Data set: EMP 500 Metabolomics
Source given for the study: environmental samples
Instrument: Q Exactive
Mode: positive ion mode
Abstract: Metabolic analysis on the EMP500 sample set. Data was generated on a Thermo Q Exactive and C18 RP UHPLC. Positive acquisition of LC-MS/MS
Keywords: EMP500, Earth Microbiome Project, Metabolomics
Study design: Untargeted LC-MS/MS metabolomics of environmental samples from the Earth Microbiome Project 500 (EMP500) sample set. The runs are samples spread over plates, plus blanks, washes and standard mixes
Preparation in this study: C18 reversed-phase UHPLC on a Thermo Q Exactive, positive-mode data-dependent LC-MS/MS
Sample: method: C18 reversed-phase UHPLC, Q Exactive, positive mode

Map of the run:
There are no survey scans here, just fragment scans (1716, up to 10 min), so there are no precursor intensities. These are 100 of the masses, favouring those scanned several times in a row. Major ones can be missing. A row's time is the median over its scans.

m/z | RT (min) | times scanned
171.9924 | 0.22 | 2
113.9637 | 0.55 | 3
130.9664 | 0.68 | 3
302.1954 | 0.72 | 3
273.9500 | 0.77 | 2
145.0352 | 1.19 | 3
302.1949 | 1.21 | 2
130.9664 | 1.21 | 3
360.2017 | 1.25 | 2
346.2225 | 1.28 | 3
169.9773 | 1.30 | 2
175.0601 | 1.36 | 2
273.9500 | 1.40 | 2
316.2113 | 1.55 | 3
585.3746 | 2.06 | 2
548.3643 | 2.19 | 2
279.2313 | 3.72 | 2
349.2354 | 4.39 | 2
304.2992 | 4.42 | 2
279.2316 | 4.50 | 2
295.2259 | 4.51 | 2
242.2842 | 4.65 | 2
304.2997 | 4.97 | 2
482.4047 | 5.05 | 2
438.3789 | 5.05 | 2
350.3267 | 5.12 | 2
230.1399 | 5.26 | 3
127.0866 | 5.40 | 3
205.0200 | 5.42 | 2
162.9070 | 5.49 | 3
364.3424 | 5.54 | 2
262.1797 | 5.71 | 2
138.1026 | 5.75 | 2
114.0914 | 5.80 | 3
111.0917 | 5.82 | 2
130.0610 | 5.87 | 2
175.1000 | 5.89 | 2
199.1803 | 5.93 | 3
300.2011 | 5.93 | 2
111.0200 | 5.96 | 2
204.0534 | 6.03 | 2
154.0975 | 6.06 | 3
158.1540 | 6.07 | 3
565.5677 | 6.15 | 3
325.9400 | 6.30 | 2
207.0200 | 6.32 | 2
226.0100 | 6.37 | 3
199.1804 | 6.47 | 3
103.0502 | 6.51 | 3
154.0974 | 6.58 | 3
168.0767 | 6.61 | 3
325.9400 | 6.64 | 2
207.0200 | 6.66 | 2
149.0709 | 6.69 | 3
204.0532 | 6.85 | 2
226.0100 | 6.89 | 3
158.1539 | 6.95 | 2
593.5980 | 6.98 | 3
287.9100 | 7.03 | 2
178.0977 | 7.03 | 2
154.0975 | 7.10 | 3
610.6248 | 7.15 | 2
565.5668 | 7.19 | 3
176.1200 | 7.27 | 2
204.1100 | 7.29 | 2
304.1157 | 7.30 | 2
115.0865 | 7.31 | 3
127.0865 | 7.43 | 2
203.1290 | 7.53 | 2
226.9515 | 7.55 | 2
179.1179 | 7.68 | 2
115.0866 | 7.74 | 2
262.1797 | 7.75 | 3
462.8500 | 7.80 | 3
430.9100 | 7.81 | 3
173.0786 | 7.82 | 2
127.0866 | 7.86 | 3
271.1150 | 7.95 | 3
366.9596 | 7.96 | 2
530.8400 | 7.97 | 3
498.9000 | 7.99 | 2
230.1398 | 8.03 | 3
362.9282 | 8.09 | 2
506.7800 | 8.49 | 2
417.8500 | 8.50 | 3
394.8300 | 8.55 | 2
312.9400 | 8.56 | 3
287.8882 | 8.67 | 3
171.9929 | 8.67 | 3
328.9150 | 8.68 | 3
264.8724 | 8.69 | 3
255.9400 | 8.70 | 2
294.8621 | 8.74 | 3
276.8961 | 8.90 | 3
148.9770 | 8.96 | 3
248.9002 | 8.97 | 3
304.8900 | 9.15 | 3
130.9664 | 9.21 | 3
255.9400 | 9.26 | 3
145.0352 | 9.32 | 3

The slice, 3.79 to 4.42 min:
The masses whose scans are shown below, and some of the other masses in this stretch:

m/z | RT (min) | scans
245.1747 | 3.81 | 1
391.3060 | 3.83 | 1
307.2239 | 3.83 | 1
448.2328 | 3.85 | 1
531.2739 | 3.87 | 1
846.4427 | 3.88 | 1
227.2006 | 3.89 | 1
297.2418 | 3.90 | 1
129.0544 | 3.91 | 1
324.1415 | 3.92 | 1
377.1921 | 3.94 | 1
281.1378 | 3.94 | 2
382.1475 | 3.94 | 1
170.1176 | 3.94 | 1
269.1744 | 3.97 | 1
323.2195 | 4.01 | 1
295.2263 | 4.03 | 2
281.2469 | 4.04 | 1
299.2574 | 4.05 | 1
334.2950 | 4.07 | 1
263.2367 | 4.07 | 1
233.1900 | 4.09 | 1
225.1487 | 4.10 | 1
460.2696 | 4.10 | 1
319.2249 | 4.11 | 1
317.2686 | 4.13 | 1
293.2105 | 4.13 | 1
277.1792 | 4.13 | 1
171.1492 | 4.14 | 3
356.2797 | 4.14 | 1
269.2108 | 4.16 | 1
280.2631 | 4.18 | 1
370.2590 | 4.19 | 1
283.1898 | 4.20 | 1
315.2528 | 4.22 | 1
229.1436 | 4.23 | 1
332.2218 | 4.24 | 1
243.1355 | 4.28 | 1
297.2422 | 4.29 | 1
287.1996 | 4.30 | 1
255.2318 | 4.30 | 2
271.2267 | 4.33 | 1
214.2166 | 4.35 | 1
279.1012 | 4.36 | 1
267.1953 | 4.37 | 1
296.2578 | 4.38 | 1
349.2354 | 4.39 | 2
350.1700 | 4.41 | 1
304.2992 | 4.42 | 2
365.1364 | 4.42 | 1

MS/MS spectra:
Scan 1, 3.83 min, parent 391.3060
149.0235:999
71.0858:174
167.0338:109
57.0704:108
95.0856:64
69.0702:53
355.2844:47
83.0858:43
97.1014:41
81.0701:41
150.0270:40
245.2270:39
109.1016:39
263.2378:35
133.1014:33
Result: C21H43O6+; most likely C21H42O6 as [M+H]+. No structure assigned.

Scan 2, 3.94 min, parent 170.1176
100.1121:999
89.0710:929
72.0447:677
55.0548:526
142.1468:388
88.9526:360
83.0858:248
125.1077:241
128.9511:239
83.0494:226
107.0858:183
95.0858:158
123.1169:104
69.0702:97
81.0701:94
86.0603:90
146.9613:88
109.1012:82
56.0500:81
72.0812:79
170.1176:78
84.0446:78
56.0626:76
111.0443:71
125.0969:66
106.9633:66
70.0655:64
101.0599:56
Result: C9H16NO2+; most likely C9H15NO2 as [M+H]+. No structure assigned.
Peak formulas, by exact mass: 170.1176 C9H16NO2+ (precursor); 125.0969 C8H13O+ loss of CH3NO; 111.0443 C6H7O2+ loss of C3H9N; 109.1012 C8H13+ loss of CH3NO2; 107.0858 C8H11+ loss of CH5NO2; 101.0599 C5H9O2+ loss of C4H7N; 100.1121 C6H14N+ loss of C3H2O2; 95.0858 C7H11+ loss of C2H5NO2; 86.0603 C4H8NO+ loss of C5H8O; 84.0446 C4H6NO+ loss of C5H10O; 83.0858 C6H11+ loss of C3H5NO2; 83.0494 C5H7O+ loss of C4H9NO; 81.0701 C6H9+ loss of C3H7NO2; 72.0812 C4H10N+ loss of C5H6O2; 72.0447 C3H6NO+ loss of C6H10O; 70.0655 C4H8N+; 69.0702 C5H9+; 56.0500 C3H6N+; 55.0548 C4H7+

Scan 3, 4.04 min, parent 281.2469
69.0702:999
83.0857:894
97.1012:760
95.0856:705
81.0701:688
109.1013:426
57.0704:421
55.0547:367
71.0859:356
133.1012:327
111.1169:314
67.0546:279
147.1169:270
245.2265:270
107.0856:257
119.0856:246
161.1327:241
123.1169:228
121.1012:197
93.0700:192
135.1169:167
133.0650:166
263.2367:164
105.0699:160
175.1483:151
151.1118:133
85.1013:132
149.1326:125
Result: Ion formula C18H33O2+; adduct and structure open. Class: Fatty Acyls.
Peak formulas, by exact mass: 263.2367 C18H31O+ loss of H2O; 245.2265 C18H29+ loss of 2 H2O; 151.1118 C10H15O+; 149.1326 C11H17+; 147.1169 C11H15+; 135.1169 C10H15+; 133.1012 C10H13+; 123.1169 C9H15+; 121.1012 C9H13+; 119.0856 C9H11+; 111.1169 C8H15+; 109.1013 C8H13+; 107.0856 C8H11+; 105.0699 C8H9+; 97.1012 C7H13+; 95.0856 C7H11+; 93.0700 C7H9+; 85.1013 C6H13+; 83.0857 C6H11+; 81.0701 C6H9+; 71.0859 C5H11+; 69.0702 C5H9+; 67.0546 C5H7+; 57.0704 C4H9+; 55.0547 C4H7+

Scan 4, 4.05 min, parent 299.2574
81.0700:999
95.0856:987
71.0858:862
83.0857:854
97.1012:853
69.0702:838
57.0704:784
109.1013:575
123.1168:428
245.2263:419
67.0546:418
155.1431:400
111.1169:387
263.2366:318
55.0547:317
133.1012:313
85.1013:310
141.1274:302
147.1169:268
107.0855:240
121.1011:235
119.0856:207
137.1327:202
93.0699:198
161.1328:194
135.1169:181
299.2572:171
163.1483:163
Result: Ion formula C18H35O3+; adduct and structure open. Class: Fatty Acyls.
Peak formulas, by exact mass: 299.2572 C18H35O3+ (precursor); 263.2366 C18H31O+ loss of 2 H2O; 245.2263 C18H29+ loss of 3 H2O; 163.1483 C12H19+; 161.1328 C12H17+; 155.1431 C10H19O+; 147.1169 C11H15+; 141.1274 C9H17O+; 137.1327 C10H17+; 135.1169 C10H15+; 133.1012 C10H13+; 123.1168 C9H15+; 121.1011 C9H13+; 119.0856 C9H11+; 111.1169 C8H15+; 109.1013 C8H13+; 107.0855 C8H11+; 97.1012 C7H13+; 95.0856 C7H11+; 93.0699 C7H9+; 85.1013 C6H13+; 83.0857 C6H11+; 81.0700 C6H9+; 71.0858 C5H11+; 69.0702 C5H9+; 67.0546 C5H7+; 57.0704 C4H9+; 55.0547 C4H7+

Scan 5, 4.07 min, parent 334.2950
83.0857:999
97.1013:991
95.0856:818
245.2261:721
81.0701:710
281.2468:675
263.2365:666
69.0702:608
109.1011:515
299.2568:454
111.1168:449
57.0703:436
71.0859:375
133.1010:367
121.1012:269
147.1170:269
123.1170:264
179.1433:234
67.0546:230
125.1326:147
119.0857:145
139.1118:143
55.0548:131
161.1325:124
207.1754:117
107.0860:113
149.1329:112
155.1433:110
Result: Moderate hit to 9,10-Dihydroxystearic acid, C(C)CCCCCCC(O)C(O)CCCCCCCC(=O)O; C18H36O4 as [M+NH4]+. The formula is firmer than the structure. In shorthand, FA 18:0;O2. Chain isomers are possible. Class: Fatty Acyls.
Peak formulas, by exact mass: 299.2568 C18H35O3+ loss of H2O + NH3; 281.2468 C18H33O2+ loss of 2 H2O + NH3; 263.2365 C18H31O+; 245.2261 C18H29+; 109.1011 C8H13+; 97.1013 C7H13+; 95.0856 C7H11+; 83.0857 C6H11+; 81.0701 C6H9+; 71.0859 C5H11+; 69.0702 C5H9+; 67.0546 C5H7+; 57.0703 C4H9+; 55.0548 C4H7+

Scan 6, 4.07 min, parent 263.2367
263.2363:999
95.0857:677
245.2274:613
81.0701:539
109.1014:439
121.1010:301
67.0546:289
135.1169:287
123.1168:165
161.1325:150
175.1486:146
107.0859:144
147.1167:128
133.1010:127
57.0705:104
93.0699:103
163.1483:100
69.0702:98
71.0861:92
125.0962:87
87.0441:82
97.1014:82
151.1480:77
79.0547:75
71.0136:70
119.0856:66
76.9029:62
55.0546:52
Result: Ion formula C18H31O+; adduct and structure open. Class: Fatty Acyls.
Peak formulas, by exact mass: 263.2363 C18H31O+ (precursor); 245.2274 C18H29+ loss of H2O; 175.1486 C13H19+ loss of C5H12O; 163.1483 C12H19+; 161.1325 C12H17+; 151.1480 C11H19+; 147.1167 C11H15+; 135.1169 C10H15+; 133.1010 C10H13+; 125.0962 C8H13O+; 123.1168 C9H15+; 121.1010 C9H13+; 119.0856 C9H11+; 109.1014 C8H13+; 107.0859 C8H11+; 97.1014 C7H13+; 95.0857 C7H11+; 93.0699 C7H9+; 81.0701 C6H9+; 79.0547 C6H7+; 71.0861 C5H11+; 69.0702 C5H9+; 67.0546 C5H7+; 57.0705 C4H9+; 55.0546 C4H7+

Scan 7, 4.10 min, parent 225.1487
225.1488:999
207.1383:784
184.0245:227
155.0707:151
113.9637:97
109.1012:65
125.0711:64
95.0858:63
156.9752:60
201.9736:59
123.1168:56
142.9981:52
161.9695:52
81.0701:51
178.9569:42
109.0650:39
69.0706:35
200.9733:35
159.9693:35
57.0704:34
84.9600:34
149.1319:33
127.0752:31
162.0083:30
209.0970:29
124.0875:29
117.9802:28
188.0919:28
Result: Ion formula C13H21O3+; adduct and structure open.
Peak formulas, by exact mass: 225.1488 C13H21O3+ (precursor); 207.1383 C13H19O2+ loss of H2O; 155.0707 C8H11O3+ loss of C5H10; 149.1319 C11H17+ loss of C2H4O3; 123.1168 C9H15+; 109.1012 C8H13+; 109.0650 C7H9O+; 95.0858 C7H11+; 81.0701 C6H9+; 69.0706 C5H9+; 57.0704 C4H9+

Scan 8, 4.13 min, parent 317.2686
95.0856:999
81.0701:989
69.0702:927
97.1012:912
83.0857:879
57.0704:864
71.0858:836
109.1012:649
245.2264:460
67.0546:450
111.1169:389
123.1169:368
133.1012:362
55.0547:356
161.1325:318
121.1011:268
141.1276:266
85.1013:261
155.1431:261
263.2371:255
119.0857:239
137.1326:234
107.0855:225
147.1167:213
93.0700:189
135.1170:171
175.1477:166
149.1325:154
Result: Comes out with scan 5, and together they fit one molecule, C18H36O4, as [M+NH4]+ there and [M+H]+ here. [M+H]+ of C18H36O4. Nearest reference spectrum 9,10-Dihydroxystearic acid, CCCCCCCCC(O)C(O)CCCCCCCC(=O)O; the fit is partial, so an isomer is as likely. Lipid shorthand: FA 18:0;O2. Chain isomers are possible. Class: Lipids and lipid-like molecules / Fatty Acyls.
Peak formulas, by exact mass: 263.2371 C18H31O+ loss of 3 H2O; 109.1012 C8H13+; 97.1012 C7H13+; 95.0856 C7H11+; 83.0857 C6H11+; 81.0701 C6H9+; 71.0858 C5H11+; 69.0702 C5H9+; 67.0546 C5H7+; 57.0704 C4H9+; 55.0547 C4H7+

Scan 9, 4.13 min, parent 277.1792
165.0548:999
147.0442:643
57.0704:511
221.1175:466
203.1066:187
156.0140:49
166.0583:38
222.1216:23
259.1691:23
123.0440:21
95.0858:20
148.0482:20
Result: Ion formula C17H25O3+; adduct and structure open. Class: Cinnamic acids and derivatives.
Peak formulas, by exact mass: 221.1175 C13H17O3+ loss of C4H8; 203.1066 C13H15O2+ loss of C4H10O; 165.0548 C9H9O3+; 147.0442 C9H7O2+; 57.0704 C4H9+

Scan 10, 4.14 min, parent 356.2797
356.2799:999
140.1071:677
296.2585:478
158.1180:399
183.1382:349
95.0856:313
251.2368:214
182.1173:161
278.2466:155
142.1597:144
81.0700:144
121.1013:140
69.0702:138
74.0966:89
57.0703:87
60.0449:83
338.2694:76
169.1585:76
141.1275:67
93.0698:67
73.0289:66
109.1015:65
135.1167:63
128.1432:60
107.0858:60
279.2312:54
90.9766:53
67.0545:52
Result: C20H38NO4+; most likely C20H37NO4 as [M+H]+. No structure assigned.
Peak formulas, by exact mass: 356.2799 C20H38NO4+ (precursor); 338.2694 C20H36NO3+ loss of H2O; 296.2585 C18H34NO2+ loss of C2H4O2; 279.2312 C18H31O2+ loss of C2H7NO2; 278.2466 C18H32NO+ loss of C2H6O3; 251.2368 C17H31O+; 183.1382 C11H19O2+; 182.1173 C10H16NO2+; 169.1585 C11H21O+; 158.1180 C8H16NO2+; 142.1597 C9H20N+; 141.1275 C9H17O+; 140.1071 C8H14NO+; 135.1167 C10H15+; 128.1432 C8H18N+; 121.1013 C9H13+; 109.1015 C8H13+; 107.0858 C8H11+; 95.0856 C7H11+; 93.0698 C7H9+; 81.0700 C6H9+; 74.0966 C4H12N+; 73.0289 C3H5O2+; 69.0702 C5H9+; 67.0545 C5H7+; 60.0449 C2H6NO+; 57.0703 C4H9+

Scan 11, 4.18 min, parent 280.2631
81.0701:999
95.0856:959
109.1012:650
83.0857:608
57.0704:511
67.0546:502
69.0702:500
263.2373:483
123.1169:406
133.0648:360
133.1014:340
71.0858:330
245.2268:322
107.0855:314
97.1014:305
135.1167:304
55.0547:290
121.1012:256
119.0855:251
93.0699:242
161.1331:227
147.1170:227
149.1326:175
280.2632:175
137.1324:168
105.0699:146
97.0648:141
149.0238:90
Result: Ion formula C18H34NO+; adduct and structure open. Class: Fatty Acyls.
Peak formulas, by exact mass: 280.2632 C18H34NO+ (precursor); 263.2373 C18H31O+ loss of NH3; 245.2268 C18H29+ loss of H2O + NH3; 149.1326 C11H17+; 147.1170 C11H15+; 137.1324 C10H17+; 135.1167 C10H15+; 133.1014 C10H13+; 123.1169 C9H15+; 121.1012 C9H13+; 119.0855 C9H11+; 109.1012 C8H13+; 107.0855 C8H11+; 105.0699 C8H9+; 97.1014 C7H13+; 97.0648 C6H9O+; 95.0856 C7H11+; 93.0699 C7H9+; 83.0857 C6H11+; 81.0701 C6H9+; 71.0858 C5H11+; 69.0702 C5H9+; 67.0546 C5H7+; 57.0704 C4H9+; 55.0547 C4H7+

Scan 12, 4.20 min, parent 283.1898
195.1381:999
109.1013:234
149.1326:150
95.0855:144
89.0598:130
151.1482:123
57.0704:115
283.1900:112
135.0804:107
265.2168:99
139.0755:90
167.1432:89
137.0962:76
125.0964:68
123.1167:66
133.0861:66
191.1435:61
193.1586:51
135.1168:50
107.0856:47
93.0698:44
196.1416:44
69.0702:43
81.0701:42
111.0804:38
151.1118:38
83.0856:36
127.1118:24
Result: C16H27O4+; most likely C16H26O4 as [M+H]+. No structure assigned.
Peak formulas, by exact mass: 283.1900 C16H27O4+ (precursor); 195.1381 C12H19O2+ loss of C4H8O2; 193.1586 C13H21O+ loss of C3H6O3; 191.1435 C13H19O+ loss of C3H8O3; 167.1432 C11H19O+; 151.1482 C11H19+; 149.1326 C11H17+; 139.0755 C8H11O2+; 137.0962 C9H13O+; 135.1168 C10H15+; 135.0804 C9H11O+; 125.0964 C8H13O+; 123.1167 C9H15+; 109.1013 C8H13+; 107.0856 C8H11+; 95.0855 C7H11+; 93.0698 C7H9+; 81.0701 C6H9+; 69.0702 C5H9+; 57.0704 C4H9+

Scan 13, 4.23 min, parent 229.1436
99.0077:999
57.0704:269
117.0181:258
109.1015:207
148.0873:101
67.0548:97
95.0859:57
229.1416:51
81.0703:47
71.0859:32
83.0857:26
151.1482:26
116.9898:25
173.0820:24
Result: C12H21O4+; most likely C12H20O4 as [M+H]+. No structure assigned. Class: Fatty Acyls.
Peak formulas, by exact mass: 229.1416 C12H21O4+ (precursor); 148.0873 C10H12O+•; 117.0181 C4H5O4+; 109.1015 C8H13+; 99.0077 C4H3O3+; 95.0859 C7H11+; 81.0703 C6H9+; 67.0548 C5H7+; 57.0704 C4H9+

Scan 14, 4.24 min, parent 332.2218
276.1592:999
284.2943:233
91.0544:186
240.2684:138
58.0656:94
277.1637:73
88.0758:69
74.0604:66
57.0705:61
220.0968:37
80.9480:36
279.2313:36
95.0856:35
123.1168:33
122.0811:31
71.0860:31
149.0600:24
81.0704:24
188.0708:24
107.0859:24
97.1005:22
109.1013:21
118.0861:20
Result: Ion formula C20H30NO3+; adduct and structure open.
Peak formulas, by exact mass: 276.1592 C16H22NO3+ loss of C4H8; 91.0544 C7H7+; 88.0758 C4H10NO+; 74.0604 C3H8NO+; 58.0656 C3H8N+; 57.0705 C4H9+

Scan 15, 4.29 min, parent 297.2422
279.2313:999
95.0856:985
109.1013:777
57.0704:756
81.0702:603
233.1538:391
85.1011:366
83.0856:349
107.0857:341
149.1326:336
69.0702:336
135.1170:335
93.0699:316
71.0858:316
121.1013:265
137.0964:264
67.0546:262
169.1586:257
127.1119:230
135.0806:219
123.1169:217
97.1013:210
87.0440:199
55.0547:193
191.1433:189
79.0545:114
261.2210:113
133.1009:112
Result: Ion formula C18H33O3+; adduct and structure open.
Peak formulas, by exact mass: 279.2313 C18H31O2+ loss of H2O; 261.2210 C18H29O+ loss of 2 H2O; 169.1586 C11H21O+; 149.1326 C11H17+; 137.0964 C9H13O+; 135.1170 C10H15+; 135.0806 C9H11O+; 133.1009 C10H13+; 127.1119 C8H15O+; 123.1169 C9H15+; 121.1013 C9H13+; 109.1013 C8H13+; 107.0857 C8H11+; 97.1013 C7H13+; 95.0856 C7H11+; 93.0699 C7H9+; 87.0440 C4H7O2+; 85.1011 C6H13+; 83.0856 C6H11+; 81.0702 C6H9+; 79.0545 C6H7+; 71.0858 C5H11+; 69.0702 C5H9+; 67.0546 C5H7+; 57.0704 C4H9+; 55.0547 C4H7+

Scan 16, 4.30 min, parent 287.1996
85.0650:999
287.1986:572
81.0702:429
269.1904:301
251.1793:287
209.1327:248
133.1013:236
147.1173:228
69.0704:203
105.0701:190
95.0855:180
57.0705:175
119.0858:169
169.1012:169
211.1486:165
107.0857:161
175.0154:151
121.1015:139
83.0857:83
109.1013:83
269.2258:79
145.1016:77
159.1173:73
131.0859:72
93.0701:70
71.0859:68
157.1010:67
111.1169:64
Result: Ion formula C19H27O2+; adduct and structure open.
Peak formulas, by exact mass: 287.1986 C19H27O2+ (precursor); 269.1904 C19H25O+ loss of H2O; 251.1793 C19H23+ loss of 2 H2O; 211.1486 C16H19+ loss of C3H8O2; 209.1327 C16H17+; 169.1012 C13H13+; 159.1173 C12H15+; 157.1010 C12H13+; 147.1173 C11H15+; 145.1016 C11H13+; 133.1013 C10H13+; 131.0859 C10H11+; 121.1015 C9H13+; 119.0858 C9H11+; 111.1169 C8H15+; 109.1013 C8H13+; 107.0857 C8H11+; 105.0701 C8H9+; 95.0855 C7H11+; 93.0701 C7H9+; 85.0650 C5H9O+; 83.0857 C6H11+; 81.0702 C6H9+; 71.0859 C5H11+; 69.0704 C5H9+; 57.0705 C4H9+

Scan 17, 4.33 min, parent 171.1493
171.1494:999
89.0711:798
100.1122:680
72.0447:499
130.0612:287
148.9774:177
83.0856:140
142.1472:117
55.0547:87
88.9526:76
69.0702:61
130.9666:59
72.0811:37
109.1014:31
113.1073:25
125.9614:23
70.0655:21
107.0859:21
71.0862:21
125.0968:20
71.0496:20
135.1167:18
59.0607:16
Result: C9H19N2O+; most likely C9H18N2O as [M+H]+. No structure assigned.
Peak formulas, by exact mass: 171.1494 C9H19N2O+ (precursor); 100.1122 C6H14N+ loss of C3H5NO; 89.0711 C3H9N2O+ loss of C6H10; 83.0856 C6H11+ loss of C3H8N2O; 72.0811 C4H10N+ loss of C5H9NO; 72.0447 C3H6NO+ loss of C6H13N; 69.0702 C5H9+; 55.0547 C4H7+

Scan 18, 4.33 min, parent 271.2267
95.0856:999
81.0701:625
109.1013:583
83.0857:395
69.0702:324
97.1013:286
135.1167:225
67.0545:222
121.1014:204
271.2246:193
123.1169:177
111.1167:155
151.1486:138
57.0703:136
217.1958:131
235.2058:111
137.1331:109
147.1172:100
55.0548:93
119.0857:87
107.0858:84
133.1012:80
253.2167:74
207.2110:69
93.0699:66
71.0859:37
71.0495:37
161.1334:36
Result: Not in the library, but it fragments like 8-hydroxy-8-(3-octyloxiran-2-yl)octanoic acid (CCCCCCCCC1OC1C(O)CCCCCCC(=O)O) offset by -44.0262 = -C2H4O. Formula C16H30O3, [M+H]+. The link is tentative.
Peak formulas, by exact mass: 271.2246 C16H31O3+ (precursor); 235.2058 C16H27O+ loss of 2 H2O; 217.1958 C16H25+ loss of 3 H2O; 137.1331 C10H17+; 135.1167 C10H15+; 133.1012 C10H13+; 123.1169 C9H15+; 121.1014 C9H13+; 111.1167 C8H15+; 109.1013 C8H13+; 107.0858 C8H11+; 97.1013 C7H13+; 95.0856 C7H11+; 93.0699 C7H9+; 83.0857 C6H11+; 81.0701 C6H9+; 71.0859 C5H11+; 69.0702 C5H9+; 67.0545 C5H7+; 57.0703 C4H9+; 55.0548 C4H7+

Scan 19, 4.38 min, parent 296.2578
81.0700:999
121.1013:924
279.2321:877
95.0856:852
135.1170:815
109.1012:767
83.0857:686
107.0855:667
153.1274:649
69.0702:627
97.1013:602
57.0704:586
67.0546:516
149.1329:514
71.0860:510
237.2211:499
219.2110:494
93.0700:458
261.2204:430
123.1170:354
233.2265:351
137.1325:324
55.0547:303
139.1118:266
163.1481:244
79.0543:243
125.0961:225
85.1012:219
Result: Ion formula C18H34NO2+; adduct and structure open.
Peak formulas, by exact mass: 279.2321 C18H31O2+ loss of NH3; 261.2204 C18H29O+ loss of H2O + NH3; 237.2211 C16H29O+ loss of C2H5NO; 233.2265 C17H29+ loss of CH5NO2; 219.2110 C16H27+ loss of C2H7NO2; 163.1481 C12H19+; 153.1274 C10H17O+; 149.1329 C11H17+; 139.1118 C9H15O+; 137.1325 C10H17+; 135.1170 C10H15+; 125.0961 C8H13O+; 123.1170 C9H15+; 121.1013 C9H13+; 109.1012 C8H13+; 107.0855 C8H11+; 97.1013 C7H13+; 95.0856 C7H11+; 93.0700 C7H9+; 85.1012 C6H13+; 83.0857 C6H11+; 81.0700 C6H9+; 79.0543 C6H7+; 71.0860 C5H11+; 69.0702 C5H9+; 67.0546 C5H7+; 57.0704 C4H9+; 55.0547 C4H7+

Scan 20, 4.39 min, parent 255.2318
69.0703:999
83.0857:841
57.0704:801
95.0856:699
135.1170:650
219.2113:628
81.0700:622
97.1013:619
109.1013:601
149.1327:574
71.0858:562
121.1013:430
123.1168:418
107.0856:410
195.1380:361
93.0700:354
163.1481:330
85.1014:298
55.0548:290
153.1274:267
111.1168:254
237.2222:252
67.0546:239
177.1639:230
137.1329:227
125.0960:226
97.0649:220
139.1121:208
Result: Ion formula C16H31O2+; adduct and structure open. Class: Fatty Acyls.
Peak formulas, by exact mass: 237.2222 C16H29O+ loss of H2O; 219.2113 C16H27+ loss of 2 H2O; 177.1639 C13H21+; 153.1274 C10H17O+; 139.1121 C9H15O+; 137.1329 C10H17+; 135.1170 C10H15+; 125.0960 C8H13O+; 123.1168 C9H15+; 121.1013 C9H13+; 111.1168 C8H15+; 109.1013 C8H13+; 107.0856 C8H11+; 97.1013 C7H13+; 97.0649 C6H9O+; 95.0856 C7H11+; 93.0700 C7H9+; 85.1014 C6H13+; 83.0857 C6H11+; 81.0700 C6H9+; 71.0858 C5H11+; 69.0703 C5H9+; 67.0546 C5H7+; 57.0704 C4H9+; 55.0548 C4H7+

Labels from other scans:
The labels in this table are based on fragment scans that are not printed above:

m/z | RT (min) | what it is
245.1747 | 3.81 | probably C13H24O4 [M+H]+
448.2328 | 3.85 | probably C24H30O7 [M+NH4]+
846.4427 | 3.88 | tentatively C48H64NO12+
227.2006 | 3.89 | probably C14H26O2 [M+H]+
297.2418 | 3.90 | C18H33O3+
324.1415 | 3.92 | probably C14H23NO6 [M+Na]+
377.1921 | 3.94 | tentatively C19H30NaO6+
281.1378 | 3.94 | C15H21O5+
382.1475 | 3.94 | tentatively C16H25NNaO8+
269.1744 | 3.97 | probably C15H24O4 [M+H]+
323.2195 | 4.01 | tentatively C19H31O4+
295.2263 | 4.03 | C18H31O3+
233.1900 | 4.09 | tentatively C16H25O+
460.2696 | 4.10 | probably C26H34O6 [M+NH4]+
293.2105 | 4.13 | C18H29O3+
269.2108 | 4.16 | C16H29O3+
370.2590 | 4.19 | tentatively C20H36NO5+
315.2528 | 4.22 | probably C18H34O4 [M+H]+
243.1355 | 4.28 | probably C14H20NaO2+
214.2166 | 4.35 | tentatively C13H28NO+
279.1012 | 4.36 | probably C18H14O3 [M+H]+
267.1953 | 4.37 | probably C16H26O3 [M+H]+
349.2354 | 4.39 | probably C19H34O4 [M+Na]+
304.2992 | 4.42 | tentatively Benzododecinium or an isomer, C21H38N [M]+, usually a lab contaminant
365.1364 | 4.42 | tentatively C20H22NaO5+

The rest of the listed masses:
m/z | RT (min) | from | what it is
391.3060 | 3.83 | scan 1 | probably C21H42O6 [M+H]+
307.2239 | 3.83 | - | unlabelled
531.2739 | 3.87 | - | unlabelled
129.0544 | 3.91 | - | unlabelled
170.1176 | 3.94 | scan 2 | probably C9H15NO2 [M+H]+
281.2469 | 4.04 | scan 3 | C18H33O2+
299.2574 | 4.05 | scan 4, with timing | probably [M+H-H2O]+ of the molecule that gives 317.2686 (tentatively 9,10-Dihydroxystearic acid or an isomer)
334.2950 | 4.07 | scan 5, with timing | probably [M+NH4]+ of the molecule that gives 317.2686 (tentatively 9,10-Dihydroxystearic acid or an isomer)
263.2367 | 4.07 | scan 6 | C18H31O+
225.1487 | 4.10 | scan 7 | C13H21O3+
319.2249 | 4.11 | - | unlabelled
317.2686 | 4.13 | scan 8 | tentatively 9,10-Dihydroxystearic acid or an isomer, C18H36O4 [M+H]+
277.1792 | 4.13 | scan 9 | C17H25O3+
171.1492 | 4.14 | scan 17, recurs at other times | probably C9H18N2O [M+H]+ (perhaps background, or a peak's tail)
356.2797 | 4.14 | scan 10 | probably C20H37NO4 [M+H]+
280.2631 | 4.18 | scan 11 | C18H34NO+
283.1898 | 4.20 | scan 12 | probably C16H26O4 [M+H]+
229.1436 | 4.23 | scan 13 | probably C12H20O4 [M+H]+
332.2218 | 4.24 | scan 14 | C20H30NO3+
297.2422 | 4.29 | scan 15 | C18H33O3+
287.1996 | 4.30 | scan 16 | C19H27O2+
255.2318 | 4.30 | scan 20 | C16H31O2+
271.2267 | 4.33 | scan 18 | probably C16H30O3 [M+H]+
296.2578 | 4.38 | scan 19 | C18H34NO2+
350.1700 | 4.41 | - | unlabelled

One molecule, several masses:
- At 4.13 min, 3 masses probably come from one molecule, tentatively 9,10-Dihydroxystearic acid or an isomer (C18H36O4): 317.2686 [M+H]+, 334.2950 [M+NH4]+ and 299.2574 [M+H-H2O]+.